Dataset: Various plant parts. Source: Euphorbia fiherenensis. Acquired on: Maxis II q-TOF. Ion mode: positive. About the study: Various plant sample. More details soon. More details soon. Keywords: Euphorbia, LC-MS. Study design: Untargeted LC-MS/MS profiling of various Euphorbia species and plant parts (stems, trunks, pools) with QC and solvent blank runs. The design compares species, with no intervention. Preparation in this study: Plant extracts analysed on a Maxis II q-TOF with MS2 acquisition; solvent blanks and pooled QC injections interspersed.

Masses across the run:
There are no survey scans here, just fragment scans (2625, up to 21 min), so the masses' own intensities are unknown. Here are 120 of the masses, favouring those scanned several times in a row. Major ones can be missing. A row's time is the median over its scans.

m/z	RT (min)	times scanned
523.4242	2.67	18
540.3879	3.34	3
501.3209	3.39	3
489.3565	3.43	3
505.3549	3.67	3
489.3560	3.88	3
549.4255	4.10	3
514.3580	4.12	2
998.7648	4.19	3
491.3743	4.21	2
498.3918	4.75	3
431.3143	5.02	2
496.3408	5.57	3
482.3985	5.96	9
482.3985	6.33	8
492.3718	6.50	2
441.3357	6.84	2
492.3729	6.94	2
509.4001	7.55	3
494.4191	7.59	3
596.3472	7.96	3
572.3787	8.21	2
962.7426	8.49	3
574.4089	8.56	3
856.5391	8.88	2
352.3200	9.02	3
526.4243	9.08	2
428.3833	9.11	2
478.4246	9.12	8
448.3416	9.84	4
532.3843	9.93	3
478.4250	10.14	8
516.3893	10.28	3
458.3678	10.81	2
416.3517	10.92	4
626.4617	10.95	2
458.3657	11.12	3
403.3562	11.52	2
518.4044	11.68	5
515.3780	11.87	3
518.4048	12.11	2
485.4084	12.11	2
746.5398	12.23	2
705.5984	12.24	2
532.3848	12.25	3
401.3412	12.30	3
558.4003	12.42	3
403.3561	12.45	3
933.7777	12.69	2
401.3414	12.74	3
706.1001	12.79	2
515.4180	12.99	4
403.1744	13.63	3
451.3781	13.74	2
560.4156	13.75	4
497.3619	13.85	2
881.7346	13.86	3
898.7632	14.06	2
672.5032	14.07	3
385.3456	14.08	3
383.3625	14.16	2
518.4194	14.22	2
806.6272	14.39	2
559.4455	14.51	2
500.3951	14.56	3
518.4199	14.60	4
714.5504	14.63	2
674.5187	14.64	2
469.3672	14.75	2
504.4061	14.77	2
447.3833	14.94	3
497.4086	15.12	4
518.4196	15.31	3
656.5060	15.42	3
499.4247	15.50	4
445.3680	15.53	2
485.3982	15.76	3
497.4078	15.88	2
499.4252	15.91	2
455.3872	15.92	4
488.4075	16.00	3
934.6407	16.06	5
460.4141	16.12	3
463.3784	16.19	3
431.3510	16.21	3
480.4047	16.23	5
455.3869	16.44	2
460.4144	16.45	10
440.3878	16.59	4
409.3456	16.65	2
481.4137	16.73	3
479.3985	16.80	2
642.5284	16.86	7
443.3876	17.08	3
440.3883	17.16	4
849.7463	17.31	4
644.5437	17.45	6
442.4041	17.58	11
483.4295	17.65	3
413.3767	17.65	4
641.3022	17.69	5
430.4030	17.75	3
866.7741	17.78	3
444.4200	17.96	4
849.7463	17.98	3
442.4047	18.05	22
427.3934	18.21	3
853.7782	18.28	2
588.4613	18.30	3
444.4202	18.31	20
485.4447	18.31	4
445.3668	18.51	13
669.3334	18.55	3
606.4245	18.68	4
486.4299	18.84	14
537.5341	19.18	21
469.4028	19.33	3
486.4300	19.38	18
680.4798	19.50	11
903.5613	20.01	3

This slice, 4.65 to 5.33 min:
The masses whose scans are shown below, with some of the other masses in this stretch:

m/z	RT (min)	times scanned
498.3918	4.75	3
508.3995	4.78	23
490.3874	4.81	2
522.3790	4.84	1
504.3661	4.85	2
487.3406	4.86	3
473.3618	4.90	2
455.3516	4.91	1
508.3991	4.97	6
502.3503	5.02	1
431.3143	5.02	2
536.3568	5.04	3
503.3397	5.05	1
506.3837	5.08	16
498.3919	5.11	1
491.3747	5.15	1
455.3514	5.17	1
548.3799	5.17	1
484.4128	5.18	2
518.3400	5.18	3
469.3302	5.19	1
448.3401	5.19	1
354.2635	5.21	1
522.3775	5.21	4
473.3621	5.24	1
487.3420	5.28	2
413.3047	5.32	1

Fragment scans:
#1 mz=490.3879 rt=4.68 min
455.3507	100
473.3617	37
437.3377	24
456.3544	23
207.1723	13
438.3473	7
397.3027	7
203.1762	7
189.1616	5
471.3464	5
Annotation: Likely formula C30H48O4 ([M+NH4]+, ion C30H52NO4+).
Peaks:
  473.3617 C30H49O4+
  455.3507 C30H47O3+
  437.3377 C30H45O2+
  207.1723 C14H23O+

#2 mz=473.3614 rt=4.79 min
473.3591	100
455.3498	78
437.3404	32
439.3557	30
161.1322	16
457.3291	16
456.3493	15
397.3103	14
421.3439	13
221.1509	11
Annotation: Ion formula C30H49O4+; adduct and structure open. Class: Prenol lipids.
Peaks:
  473.3591 C30H49O4+ precursor
  457.3291 C29H45O4+
  455.3498 C30H47O3+
  437.3404 C30H45O2+
  397.3103 C27H41O2+
  221.1509 C14H21O2+

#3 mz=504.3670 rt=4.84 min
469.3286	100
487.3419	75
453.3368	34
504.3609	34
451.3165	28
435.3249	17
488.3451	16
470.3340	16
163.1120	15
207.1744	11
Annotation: Likely formula C30H46O5 ([M+NH4]+, ion C30H50NO5+).
Peaks:
  487.3419 C30H47O5+
  469.3286 C30H45O4+
  451.3165 C30H43O3+
  207.1744 C14H23O+
  163.1120 C11H15O+

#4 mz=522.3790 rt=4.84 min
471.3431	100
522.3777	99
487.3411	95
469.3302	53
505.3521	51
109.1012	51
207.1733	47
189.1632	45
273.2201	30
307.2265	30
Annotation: Ion formula C30H52NO6+; adduct and structure open.
Peaks:
  522.3777 C30H52NO6+ precursor
  505.3521 C30H49O6+
  487.3411 C30H47O5+
  469.3302 C30H45O4+
  307.2265 C19H31O3+
  273.2201 C19H29O+
  207.1733 C14H23O+
  109.1012 C8H13+

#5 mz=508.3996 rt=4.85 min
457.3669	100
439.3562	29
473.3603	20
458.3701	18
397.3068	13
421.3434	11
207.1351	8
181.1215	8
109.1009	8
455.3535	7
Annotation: Likely formula C30H50O5 ([M+NH4]+, ion C30H54NO5+).

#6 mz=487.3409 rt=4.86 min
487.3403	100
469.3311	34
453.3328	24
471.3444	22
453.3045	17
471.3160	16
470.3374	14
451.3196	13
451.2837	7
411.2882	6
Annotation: Ion formula C30H47O5+; adduct and structure open.

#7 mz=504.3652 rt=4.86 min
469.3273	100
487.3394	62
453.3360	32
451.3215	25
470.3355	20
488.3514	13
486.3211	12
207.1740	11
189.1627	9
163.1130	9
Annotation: Likely formula C30H46O5 ([M+NH4]+, ion C30H50NO5+).
Peaks:
  487.3394 C30H47O5+
  469.3273 C30H45O4+
  451.3215 C30H43O3+
  207.1740 C14H23O+
  163.1130 C11H15O+

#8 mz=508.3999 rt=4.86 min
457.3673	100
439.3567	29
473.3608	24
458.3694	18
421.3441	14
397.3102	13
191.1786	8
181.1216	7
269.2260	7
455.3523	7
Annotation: Likely formula C30H50O5 ([M+NH4]+, ion C30H54NO5+).

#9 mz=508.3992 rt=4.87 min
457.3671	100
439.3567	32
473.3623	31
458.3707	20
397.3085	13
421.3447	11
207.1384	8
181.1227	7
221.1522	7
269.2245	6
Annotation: Likely formula C30H50O5 ([M+NH4]+, ion C30H54NO5+).

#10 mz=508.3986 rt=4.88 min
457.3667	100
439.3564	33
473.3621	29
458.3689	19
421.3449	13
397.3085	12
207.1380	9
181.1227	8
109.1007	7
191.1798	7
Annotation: Likely formula C30H50O5 ([M+NH4]+, ion C30H54NO5+).

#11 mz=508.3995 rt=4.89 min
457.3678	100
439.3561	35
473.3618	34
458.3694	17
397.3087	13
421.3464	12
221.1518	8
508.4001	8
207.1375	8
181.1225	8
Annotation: Likely formula C30H50O5 ([M+NH4]+, ion C30H54NO5+).

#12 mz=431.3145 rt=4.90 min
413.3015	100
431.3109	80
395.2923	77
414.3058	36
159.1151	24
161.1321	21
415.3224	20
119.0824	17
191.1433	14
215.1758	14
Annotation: Ion formula C27H43O4+; adduct and structure open.
Peaks:
  431.3109 C27H43O4+ precursor
  413.3015 C27H41O3+
  395.2923 C27H39O2+
  191.1433 C13H19O+
  159.1151 C12H15+

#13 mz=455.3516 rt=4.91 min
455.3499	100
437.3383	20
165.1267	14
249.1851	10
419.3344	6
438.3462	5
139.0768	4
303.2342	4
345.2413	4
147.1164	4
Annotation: Ion formula C30H47O3+; adduct and structure open.
Peaks:
  455.3499 C30H47O3+ precursor
  437.3383 C30H45O2+
  419.3344 C30H43O+
  345.2413 C22H33O3+
  303.2342 C20H31O2+
  249.1851 C16H25O2+
  165.1267 C11H17O+
  147.1164 C11H15+
  139.0768 C8H11O2+

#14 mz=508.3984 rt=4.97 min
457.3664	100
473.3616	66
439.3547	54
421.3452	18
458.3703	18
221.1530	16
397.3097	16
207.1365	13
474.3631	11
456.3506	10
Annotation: Likely formula C30H50O5 ([M+NH4]+, ion C30H54NO5+).

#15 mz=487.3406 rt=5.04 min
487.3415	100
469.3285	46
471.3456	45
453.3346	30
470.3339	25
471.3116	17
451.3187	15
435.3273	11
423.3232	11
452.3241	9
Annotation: Ion formula C30H47O5+; adduct and structure open.
Peaks:
  487.3415 C30H47O5+ precursor
  471.3116 C29H43O5+
  469.3285 C30H45O4+
  451.3187 C30H43O3+
  423.3232 C29H43O2+

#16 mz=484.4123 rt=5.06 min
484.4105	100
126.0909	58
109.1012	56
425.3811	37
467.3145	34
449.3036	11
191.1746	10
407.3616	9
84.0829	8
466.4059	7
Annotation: Likely formula C32H53NO2 ([M+H]+, ion C32H54NO2+).
Peaks:
  484.4105 C32H54NO2+ precursor
  466.4059 C32H52NO+
  425.3811 C30H49O+
  407.3616 C30H47+
  126.0909 C7H12NO+
  109.1012 C8H13+

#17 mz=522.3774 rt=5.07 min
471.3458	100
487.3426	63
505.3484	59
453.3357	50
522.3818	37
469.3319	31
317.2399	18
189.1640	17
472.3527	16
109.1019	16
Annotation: Likely formula C30H48O6 ([M+NH4]+, ion C30H52NO6+).
Peaks:
  522.3818 C30H52NO6+ precursor
  505.3484 C30H49O6+
  487.3426 C30H47O5+
  469.3319 C30H45O4+
  109.1019 C8H13+

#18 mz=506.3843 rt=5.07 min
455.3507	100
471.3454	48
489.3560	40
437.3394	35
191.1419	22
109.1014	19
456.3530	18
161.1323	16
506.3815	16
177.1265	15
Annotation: Likely formula C30H48O5 ([M+NH4]+, ion C30H52NO5+).
Peaks:
  506.3815 C30H52NO5+ precursor
  489.3560 C30H49O5+
  471.3454 C30H47O4+
  191.1419 C13H19O+
  177.1265 C12H17O+
  109.1014 C8H13+

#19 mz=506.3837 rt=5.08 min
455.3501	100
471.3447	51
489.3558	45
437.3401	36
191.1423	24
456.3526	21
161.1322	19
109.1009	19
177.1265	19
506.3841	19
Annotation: Likely formula C30H48O5 ([M+NH4]+, ion C30H52NO5+).
Peaks:
  506.3841 C30H52NO5+ precursor
  489.3558 C30H49O5+
  471.3447 C30H47O4+
  191.1423 C13H19O+
  177.1265 C12H17O+
  109.1009 C8H13+

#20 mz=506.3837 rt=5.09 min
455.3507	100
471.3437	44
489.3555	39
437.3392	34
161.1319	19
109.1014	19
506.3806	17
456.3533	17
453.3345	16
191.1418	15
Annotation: Likely formula C30H48O5 ([M+NH4]+, ion C30H52NO5+).
Peaks:
  506.3806 C30H52NO5+ precursor
  489.3555 C30H49O5+
  471.3437 C30H47O4+
  453.3345 C30H45O3+
  191.1418 C13H19O+
  109.1014 C8H13+

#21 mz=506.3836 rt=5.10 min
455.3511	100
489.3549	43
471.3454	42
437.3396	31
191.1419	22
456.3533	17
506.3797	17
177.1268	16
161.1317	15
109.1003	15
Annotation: Likely formula C30H48O5 ([M+NH4]+, ion C30H52NO5+).
Peaks:
  506.3797 C30H52NO5+ precursor
  489.3549 C30H49O5+
  471.3454 C30H47O4+
  191.1419 C13H19O+
  177.1268 C12H17O+
  109.1003 C8H13+

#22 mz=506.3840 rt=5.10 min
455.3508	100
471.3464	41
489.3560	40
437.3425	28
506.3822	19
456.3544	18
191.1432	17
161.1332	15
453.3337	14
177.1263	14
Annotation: Likely formula C30H48O5 ([M+NH4]+, ion C30H52NO5+).
Peaks:
  506.3822 C30H52NO5+ precursor
  489.3560 C30H49O5+
  471.3464 C30H47O4+
  453.3337 C30H45O3+
  191.1432 C13H19O+
  177.1263 C12H17O+

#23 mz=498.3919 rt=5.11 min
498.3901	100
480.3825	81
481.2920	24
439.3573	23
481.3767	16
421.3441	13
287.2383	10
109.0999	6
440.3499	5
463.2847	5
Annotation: Best ion formula, uncertain: C32H52NO3+. Another ion of the same compound would help confirm this.
Peaks:
  498.3901 C32H52NO3+ precursor
  480.3825 C32H50NO2+
  440.3499 C29H46NO2+
  439.3573 C30H47O2+
  421.3441 C30H45O+
  287.2383 C20H31O+
  109.0999 C8H13+

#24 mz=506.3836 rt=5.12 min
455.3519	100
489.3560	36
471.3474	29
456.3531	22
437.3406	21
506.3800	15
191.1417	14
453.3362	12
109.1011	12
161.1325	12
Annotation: Best ion formula, uncertain: C30H52NO5+.

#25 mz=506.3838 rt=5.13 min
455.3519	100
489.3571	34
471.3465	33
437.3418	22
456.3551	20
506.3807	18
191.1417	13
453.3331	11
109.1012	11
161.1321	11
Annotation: Likely formula C30H48O5 ([M+NH4]+, ion C30H52NO5+).

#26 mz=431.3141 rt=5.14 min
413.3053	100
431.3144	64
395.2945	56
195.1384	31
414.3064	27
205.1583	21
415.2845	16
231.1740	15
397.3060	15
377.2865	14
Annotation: Ion formula C27H43O4+; adduct and structure open.
Peaks:
  431.3144 C27H43O4+ precursor
  415.2845 C26H39O4+
  413.3053 C27H41O3+
  395.2945 C27H39O2+
  377.2865 C27H37O+
  231.1740 C16H23O+
  205.1583 C14H21O+
  195.1384 C12H19O2+

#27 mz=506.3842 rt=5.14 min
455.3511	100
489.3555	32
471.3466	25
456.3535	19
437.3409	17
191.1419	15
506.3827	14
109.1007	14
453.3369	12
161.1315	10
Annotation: Ion formula C30H52NO5+; adduct and structure open. This scan alone may not settle the call.

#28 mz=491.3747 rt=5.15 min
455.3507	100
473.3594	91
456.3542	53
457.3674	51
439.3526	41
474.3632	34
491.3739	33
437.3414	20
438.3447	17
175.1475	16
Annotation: Best ion formula, uncertain: C30H51O5+.
Peaks:
  491.3739 C30H51O5+ precursor
  473.3594 C30H49O4+
  455.3507 C30H47O3+
  437.3414 C30H45O2+
  175.1475 C13H19+

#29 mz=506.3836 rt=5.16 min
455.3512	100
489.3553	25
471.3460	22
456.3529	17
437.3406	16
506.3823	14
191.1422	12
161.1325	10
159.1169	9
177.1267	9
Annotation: Likely formula C30H48O5 ([M+NH4]+, ion C30H52NO5+).

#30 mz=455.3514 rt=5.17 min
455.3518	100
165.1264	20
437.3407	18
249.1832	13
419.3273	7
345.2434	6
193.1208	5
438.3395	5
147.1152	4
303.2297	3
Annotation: Ion formula C30H47O3+; adduct and structure open.
Peaks:
  455.3518 C30H47O3+ precursor
  437.3407 C30H45O2+
  419.3273 C30H43O+
  345.2434 C22H33O3+
  303.2297 C20H31O2+
  249.1832 C16H25O2+
  193.1208 C12H17O2+
  165.1264 C11H17O+
  147.1152 C11H15+

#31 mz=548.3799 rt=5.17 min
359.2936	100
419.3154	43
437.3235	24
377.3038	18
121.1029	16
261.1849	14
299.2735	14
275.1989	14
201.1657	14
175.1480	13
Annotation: Unassigned.

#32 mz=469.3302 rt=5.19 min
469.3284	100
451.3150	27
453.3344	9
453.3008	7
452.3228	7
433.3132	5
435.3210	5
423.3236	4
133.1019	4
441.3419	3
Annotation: Ion formula C30H45O4+; adduct and structure open.
Peaks:
  469.3284 C30H45O4+ precursor
  453.3008 C29H41O4+
  451.3150 C30H43O3+
  433.3132 C30H41O2+
  423.3236 C29H43O2+
  133.1019 C10H13+

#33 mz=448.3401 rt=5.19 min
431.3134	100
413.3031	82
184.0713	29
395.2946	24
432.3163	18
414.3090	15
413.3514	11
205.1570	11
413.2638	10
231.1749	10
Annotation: Likely formula C27H42O4 ([M+NH4]+, ion C27H46NO4+).
Peaks:
  431.3134 C27H43O4+
  413.3031 C27H41O3+
  395.2946 C27H39O2+
  231.1749 C16H23O+
  205.1570 C14H21O+

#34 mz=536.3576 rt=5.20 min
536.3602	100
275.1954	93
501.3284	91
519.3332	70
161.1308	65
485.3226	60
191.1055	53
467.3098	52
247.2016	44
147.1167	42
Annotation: Ion formula C30H50NO7+; adduct and structure open. This scan alone may not settle the call.
Peaks:
  536.3602 C30H50NO7+ precursor
  519.3332 C30H47O7+
  191.1055 C12H15O2+
  147.1167 C11H15+

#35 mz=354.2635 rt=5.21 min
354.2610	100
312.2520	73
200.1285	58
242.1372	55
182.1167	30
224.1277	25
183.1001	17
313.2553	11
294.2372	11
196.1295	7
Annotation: Ion formula C20H36NO4+; adduct and structure open.
Peaks:
  354.2610 C20H36NO4+ precursor
  312.2520 C18H34NO3+
  242.1372 C12H20NO4+
  224.1277 C12H18NO3+
  200.1285 C10H18NO3+
  183.1001 C10H15O3+
  182.1167 C10H16NO2+

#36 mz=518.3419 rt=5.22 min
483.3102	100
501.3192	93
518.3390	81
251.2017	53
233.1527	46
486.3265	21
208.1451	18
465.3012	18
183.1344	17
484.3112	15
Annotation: Formula candidates: C25H48N3O8+, score 0.36; C26H52N3O3S2+, score 0.11.

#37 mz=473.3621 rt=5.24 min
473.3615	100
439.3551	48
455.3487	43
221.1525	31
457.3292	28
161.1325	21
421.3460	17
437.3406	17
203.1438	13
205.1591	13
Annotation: Ion formula C30H49O4+; adduct and structure open.
Peaks:
  473.3615 C30H49O4+ precursor
  457.3292 C29H45O4+
  455.3487 C30H47O3+
  437.3406 C30H45O2+
  221.1525 C14H21O2+
  205.1591 C14H21O+
  203.1438 C14H19O+

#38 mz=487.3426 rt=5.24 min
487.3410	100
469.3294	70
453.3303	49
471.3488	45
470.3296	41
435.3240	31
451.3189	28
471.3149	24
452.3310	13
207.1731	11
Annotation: Ion formula C30H47O5+; adduct and structure open.
Peaks:
  487.3410 C30H47O5+ precursor
  471.3149 C29H43O5+
  469.3294 C30H45O4+
  451.3189 C30H43O3+
  207.1731 C14H23O+

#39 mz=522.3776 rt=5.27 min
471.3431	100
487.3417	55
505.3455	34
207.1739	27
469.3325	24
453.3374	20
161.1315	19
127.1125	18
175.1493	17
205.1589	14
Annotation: Likely formula C30H48O6 ([M+NH4]+, ion C30H52NO6+).
Peaks:
  505.3455 C30H49O6+
  487.3417 C30H47O5+
  469.3325 C30H45O4+
  207.1739 C14H23O+
  205.1589 C14H21O+
  175.1493 C13H19+
  127.1125 C8H15O+

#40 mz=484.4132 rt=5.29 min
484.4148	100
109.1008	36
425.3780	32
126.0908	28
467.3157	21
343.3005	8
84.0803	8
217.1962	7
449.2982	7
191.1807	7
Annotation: Likely formula C32H53NO2 ([M+H]+, ion C32H54NO2+).
Peaks:
  484.4148 C32H54NO2+ precursor
  425.3780 C30H49O+
  343.3005 C24H39O+
  217.1962 C16H25+
  126.0908 C7H12NO+
  109.1008 C8H13+
  84.0803 C5H10N+

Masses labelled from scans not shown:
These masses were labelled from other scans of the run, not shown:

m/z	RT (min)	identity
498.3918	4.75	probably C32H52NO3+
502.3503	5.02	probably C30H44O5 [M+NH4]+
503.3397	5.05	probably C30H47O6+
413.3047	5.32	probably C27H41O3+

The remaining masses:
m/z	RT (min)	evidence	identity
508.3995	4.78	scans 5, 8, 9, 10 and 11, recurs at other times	probably C30H50O5 [M+NH4]+ (perhaps background, or a peak's tail)
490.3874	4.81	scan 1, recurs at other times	probably C30H48O4 [M+NH4]+ (perhaps background, or a peak's tail)
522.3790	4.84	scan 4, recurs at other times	C30H52NO6+ (perhaps background, or a peak's tail)
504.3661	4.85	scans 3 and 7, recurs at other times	probably C30H46O5 [M+NH4]+ (perhaps background, or a peak's tail)
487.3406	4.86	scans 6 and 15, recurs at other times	probably C30H47O5+ (perhaps background, or a peak's tail)
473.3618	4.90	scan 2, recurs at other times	C30H49O4+ (perhaps background, or a peak's tail)
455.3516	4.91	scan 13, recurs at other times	C30H47O3+ (perhaps background, or a peak's tail)
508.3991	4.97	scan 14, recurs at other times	probably C30H50O5 [M+NH4]+ (perhaps background, or a peak's tail)
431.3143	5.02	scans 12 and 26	C27H43O4+
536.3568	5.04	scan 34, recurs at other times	probably C30H50NO7+ (perhaps background, or a peak's tail)
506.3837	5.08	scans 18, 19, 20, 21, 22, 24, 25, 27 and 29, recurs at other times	probably C30H48O5 [M+NH4]+ (perhaps background, or a peak's tail)
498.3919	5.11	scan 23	tentatively C32H52NO3+
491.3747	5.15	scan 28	tentatively C30H51O5+
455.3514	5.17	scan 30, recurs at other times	C30H47O3+ (perhaps background, or a peak's tail)
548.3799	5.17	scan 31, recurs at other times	no label (perhaps background, or a peak's tail)
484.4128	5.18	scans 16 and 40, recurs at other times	probably C32H53NO2 [M+H]+ (perhaps background, or a peak's tail)
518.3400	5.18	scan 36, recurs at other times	no label (perhaps background, or a peak's tail)
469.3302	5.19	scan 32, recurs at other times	C30H45O4+ (perhaps background, or a peak's tail)
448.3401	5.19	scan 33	probably C27H42O4 [M+NH4]+
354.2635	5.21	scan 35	C20H36NO4+
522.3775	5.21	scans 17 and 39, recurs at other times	probably C30H48O6 [M+NH4]+ (perhaps background, or a peak's tail)
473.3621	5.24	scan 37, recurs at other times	C30H49O4+ (perhaps background, or a peak's tail)
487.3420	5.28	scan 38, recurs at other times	C30H47O5+ (perhaps background, or a peak's tail)